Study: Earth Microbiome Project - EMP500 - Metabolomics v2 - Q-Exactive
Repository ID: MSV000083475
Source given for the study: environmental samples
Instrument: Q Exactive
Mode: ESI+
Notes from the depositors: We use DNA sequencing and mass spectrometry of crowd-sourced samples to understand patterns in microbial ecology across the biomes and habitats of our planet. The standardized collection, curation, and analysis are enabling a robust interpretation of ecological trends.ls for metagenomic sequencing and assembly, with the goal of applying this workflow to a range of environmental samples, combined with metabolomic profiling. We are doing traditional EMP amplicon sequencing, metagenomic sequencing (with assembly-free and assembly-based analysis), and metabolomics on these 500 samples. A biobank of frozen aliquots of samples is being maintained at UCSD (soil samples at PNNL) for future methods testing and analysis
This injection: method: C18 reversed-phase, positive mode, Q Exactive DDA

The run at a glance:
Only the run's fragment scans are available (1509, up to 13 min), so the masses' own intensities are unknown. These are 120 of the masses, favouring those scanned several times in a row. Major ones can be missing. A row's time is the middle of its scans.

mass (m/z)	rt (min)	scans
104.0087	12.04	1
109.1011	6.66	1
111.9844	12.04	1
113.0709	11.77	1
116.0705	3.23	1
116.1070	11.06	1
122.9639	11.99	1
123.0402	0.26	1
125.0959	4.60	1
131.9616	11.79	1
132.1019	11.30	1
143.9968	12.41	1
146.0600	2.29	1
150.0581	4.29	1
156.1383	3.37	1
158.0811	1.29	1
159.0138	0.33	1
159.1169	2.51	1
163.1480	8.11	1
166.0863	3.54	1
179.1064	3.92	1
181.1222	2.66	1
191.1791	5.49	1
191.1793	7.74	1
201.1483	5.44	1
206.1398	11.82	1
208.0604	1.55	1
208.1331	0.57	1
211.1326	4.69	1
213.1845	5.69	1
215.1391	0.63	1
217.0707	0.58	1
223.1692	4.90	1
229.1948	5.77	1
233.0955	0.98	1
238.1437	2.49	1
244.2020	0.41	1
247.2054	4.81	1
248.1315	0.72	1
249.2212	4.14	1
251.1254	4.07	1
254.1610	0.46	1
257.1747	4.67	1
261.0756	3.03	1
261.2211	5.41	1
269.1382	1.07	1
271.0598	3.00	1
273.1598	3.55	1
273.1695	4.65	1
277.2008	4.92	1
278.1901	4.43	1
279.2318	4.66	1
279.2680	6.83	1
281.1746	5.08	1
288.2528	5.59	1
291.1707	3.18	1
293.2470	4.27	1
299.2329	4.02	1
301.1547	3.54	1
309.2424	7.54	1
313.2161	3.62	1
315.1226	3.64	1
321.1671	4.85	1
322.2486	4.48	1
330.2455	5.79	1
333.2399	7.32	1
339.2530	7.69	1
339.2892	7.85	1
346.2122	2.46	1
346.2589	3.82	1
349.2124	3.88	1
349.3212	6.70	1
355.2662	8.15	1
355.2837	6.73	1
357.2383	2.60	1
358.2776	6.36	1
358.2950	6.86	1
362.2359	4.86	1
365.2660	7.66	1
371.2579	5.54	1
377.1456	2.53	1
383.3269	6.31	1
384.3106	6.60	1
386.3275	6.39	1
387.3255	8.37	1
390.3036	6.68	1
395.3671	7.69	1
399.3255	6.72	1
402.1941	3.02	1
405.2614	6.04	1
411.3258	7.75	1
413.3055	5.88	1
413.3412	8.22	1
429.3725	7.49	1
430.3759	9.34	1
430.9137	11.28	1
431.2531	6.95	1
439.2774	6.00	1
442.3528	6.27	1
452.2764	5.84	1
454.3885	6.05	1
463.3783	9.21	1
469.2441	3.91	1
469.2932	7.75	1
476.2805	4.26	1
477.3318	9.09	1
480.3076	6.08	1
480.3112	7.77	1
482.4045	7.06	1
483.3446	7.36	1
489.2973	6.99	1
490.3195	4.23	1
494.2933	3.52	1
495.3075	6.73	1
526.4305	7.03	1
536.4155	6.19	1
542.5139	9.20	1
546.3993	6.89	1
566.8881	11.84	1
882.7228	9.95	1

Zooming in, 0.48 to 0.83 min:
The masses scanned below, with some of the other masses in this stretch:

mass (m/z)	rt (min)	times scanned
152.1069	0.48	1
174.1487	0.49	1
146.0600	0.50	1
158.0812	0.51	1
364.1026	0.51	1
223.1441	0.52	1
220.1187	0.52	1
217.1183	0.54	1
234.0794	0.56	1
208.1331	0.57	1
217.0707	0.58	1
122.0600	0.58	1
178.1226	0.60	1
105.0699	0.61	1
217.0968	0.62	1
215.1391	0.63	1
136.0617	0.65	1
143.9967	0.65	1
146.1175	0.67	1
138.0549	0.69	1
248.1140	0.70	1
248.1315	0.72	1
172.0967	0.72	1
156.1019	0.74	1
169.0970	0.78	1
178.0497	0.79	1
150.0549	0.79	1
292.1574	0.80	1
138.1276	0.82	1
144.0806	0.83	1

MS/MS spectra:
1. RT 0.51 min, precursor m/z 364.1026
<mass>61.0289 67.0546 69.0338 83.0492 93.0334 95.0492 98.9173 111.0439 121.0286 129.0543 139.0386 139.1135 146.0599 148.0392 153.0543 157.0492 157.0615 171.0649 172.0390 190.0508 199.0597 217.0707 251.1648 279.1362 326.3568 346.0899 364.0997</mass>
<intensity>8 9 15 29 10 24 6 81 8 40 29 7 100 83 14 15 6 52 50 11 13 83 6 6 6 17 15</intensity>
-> The ion is C17H18NO8+.
Annotated peaks:
61.0289 = C2H5O2+
67.0546 = C5H7+
69.0338 = C4H5O+
83.0492 = C5H7O+
93.0334 = C6H5O+
95.0492 = C6H7O+
111.0439 = C6H7O2+
121.0286 = C7H5O2+
129.0543 = C6H9O3+
139.0386 = C7H7O3+
146.0599 = C9H8NO+
148.0392 = C8H6NO2+
153.0543 = C8H9O3+
157.0492 = C7H9O4+
171.0649 = C8H11O4+
172.0390 = C10H6NO2+
199.0597 = C9H11O5+
217.0707 = C9H13O6+
364.0997 = C17H18NO8+ precursor

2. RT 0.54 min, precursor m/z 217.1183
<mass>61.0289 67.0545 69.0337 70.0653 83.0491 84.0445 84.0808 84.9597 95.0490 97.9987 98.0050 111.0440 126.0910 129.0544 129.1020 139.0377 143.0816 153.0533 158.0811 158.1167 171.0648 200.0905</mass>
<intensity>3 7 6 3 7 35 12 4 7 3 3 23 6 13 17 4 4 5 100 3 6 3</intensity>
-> C9H17N2O4+; most likely C9H16N2O4 as [M+H]+. No structure assigned. Class: Carboxylic acids and derivatives.
Annotated peaks:
67.0545 = C5H7+
69.0337 = C4H5O+
83.0491 = C5H7O+
84.0445 = C4H6NO+
84.0808 = C5H10N+
95.0490 = C6H7O+
111.0440 = C6H7O2+
126.0910 = C7H12NO+ (loss of C2H5NO3)
129.0544 = C6H9O3+ (loss of C3H8N2O)
129.1020 = C6H13N2O+ (loss of C3H4O3)
158.0811 = C7H12NO3+ (loss of C2H5NO)
171.0648 = C8H11O4+ (loss of CH6N2)

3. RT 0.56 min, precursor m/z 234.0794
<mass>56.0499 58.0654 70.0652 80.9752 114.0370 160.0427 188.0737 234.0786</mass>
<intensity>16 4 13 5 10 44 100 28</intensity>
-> C9H16NO4S+; most likely C9H15NO4S as [M+H]+. No structure assigned. Class: Carboxylic acids and derivatives.
Annotated peaks:
56.0499 = C3H6N+
58.0654 = C3H8N+
70.0652 = C4H8N+
114.0370 = C5H8NS+
160.0427 = C6H10NO2S+ (loss of C3H6O2)
188.0737 = C8H14NO2S+ (loss of CH2O2)
234.0786 = C9H16NO4S+ precursor

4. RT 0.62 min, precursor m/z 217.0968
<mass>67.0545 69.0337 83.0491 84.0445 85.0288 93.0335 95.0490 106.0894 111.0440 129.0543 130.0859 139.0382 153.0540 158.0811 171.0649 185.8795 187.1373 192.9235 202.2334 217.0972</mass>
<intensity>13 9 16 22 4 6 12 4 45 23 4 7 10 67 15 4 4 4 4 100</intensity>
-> Tentative composition C12H13N2O2+. This ion alone may not settle the call.

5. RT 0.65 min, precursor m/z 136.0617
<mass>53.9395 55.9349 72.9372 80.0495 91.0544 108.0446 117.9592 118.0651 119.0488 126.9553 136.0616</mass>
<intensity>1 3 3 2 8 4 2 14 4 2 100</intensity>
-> The ion is C5H6N5+.

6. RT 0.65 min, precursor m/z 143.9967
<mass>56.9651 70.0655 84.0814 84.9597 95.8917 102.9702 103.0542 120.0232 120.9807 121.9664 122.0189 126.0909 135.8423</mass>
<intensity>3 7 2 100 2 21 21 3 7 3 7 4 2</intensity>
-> Likely inorganic or metal-containing ion.

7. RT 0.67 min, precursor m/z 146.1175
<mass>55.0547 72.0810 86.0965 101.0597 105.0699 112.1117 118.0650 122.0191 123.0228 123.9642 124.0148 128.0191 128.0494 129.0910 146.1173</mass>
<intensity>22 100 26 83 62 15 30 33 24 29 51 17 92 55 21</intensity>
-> The ion is C7H16NO2+.

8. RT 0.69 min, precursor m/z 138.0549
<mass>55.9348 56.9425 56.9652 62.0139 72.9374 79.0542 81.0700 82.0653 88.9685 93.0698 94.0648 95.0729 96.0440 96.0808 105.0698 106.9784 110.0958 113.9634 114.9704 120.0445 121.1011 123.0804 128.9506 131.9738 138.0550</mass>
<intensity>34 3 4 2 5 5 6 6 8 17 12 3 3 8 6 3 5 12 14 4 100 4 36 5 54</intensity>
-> Tentative composition C7H8NO2+.

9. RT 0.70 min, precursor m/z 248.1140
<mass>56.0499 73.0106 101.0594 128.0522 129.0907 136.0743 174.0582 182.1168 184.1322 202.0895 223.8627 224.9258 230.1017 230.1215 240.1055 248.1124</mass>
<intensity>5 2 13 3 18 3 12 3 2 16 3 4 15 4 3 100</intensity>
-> Low-mass fragments fit 129.0907 C7H13O2+, 101.0594 C5H9O2+, 56.0499 C3H6N+. No confident formula. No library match.

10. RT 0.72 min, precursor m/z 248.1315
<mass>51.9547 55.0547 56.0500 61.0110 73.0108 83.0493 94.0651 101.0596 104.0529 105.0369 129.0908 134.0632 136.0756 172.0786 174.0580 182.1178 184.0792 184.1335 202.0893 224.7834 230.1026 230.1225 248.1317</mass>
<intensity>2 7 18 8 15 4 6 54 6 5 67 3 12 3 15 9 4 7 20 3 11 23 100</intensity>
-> Tentative composition C11H22NO3S+.
Annotated peaks:
55.0547 = C4H7+
56.0500 = C3H6N+
61.0110 = C2H5S+
73.0108 = C3H5S+
83.0493 = C5H7O+
94.0651 = C6H8N+
101.0596 = C5H9O2+
104.0529 = C4H10NS+
105.0369 = C4H9OS+
129.0908 = C7H13O2+
134.0632 = C5H12NOS+
136.0756 = C8H10NO+
172.0786 = C8H14NOS+ (loss of C3H8O2)
174.0580 = C7H12NO2S+ (loss of C4H10O)
182.1178 = C10H16NO2+
184.0792 = C9H14NOS+
184.1335 = C10H18NO2+ (loss of CH4OS)
202.0893 = C9H16NO2S+ (loss of C2H6O)
248.1317 = C11H22NO3S+ precursor

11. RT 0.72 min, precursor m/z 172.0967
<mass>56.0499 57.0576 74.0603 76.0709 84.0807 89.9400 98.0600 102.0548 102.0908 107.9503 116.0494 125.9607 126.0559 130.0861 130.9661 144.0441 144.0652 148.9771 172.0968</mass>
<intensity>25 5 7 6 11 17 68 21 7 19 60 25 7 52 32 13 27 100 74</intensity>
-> C8H14NO3+; most likely C8H13NO3 as [M+H]+. No structure assigned.

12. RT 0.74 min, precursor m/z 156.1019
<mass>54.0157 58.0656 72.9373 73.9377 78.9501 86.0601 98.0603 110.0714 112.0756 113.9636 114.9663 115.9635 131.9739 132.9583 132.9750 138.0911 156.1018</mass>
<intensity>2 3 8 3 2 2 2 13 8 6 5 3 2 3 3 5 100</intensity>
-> Tentative composition C8H14NO2+.

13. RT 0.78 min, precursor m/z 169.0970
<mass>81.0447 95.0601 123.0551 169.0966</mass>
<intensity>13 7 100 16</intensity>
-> [M+H]+ of C8H12N2O2; best candidate, uncertain: ethyl 3-(1H-imidazol-4-yl)propanoate, CCOC(=O)CCc1c[nH]cn1.
Candidates for C8H12N2O2 [M+H]+, with the chance of each:
ethyl 3-(1H-imidazol-4-yl)propanoate, CCOC(=O)CCc1c[nH]cn1 0.69
something else 0.31
Annotated peaks:
81.0447 = C4H5N2+ (loss of C4H8O2)
95.0601 = C5H7N2+ (loss of C3H6O2)
123.0551 = C6H7N2O+ (loss of C2H6O)
169.0966 = C8H13N2O2+ precursor

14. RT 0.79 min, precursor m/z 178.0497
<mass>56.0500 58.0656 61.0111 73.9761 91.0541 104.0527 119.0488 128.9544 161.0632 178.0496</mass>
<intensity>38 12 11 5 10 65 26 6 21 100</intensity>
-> Tentative composition C9H8NO3+. A better scan would help confirm this.

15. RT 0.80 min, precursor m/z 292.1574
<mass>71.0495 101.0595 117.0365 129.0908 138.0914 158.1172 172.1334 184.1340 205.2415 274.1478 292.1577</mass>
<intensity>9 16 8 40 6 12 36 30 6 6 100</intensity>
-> Precursor loses H2O to 274.1478. Low-mass fragments fit 172.1334 C9H18NO2+, 158.1172 C8H16NO2+, 129.0908 C7H13O2+, 101.0595 C5H9O2+, 71.0495 C4H7O+. No confident formula. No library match.

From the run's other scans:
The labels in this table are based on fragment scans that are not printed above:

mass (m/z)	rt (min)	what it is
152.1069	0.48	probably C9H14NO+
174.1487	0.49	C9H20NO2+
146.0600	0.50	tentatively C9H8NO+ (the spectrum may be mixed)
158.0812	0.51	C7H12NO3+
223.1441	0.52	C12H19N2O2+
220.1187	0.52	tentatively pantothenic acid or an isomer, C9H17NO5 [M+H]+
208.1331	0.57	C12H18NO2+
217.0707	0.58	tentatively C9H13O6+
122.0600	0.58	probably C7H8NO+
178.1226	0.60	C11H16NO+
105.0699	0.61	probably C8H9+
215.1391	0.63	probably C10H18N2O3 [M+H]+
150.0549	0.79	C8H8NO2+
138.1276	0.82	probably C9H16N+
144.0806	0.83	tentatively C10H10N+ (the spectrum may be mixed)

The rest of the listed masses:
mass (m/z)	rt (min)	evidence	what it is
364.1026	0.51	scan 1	C17H18NO8+
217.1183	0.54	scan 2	probably C9H16N2O4 [M+H]+
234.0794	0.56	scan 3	probably C9H15NO4S [M+H]+
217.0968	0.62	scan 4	tentatively C12H13N2O2+
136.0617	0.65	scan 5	probably C5H6N5+
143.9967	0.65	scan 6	probably an inorganic or metal-containing ion
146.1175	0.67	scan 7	probably C7H16NO2+
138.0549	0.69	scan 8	tentatively C7H8NO2+
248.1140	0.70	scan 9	no label
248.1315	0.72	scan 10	tentatively C11H22NO3S+
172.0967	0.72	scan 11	probably C8H13NO3 [M+H]+
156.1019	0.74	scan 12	tentatively C8H14NO2+
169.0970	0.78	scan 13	tentatively ethyl 3-(1H-imidazol-4-yl)propanoate, C8H12N2O2 [M+H]+
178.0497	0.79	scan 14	tentatively C9H8NO3+
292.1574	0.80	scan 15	no label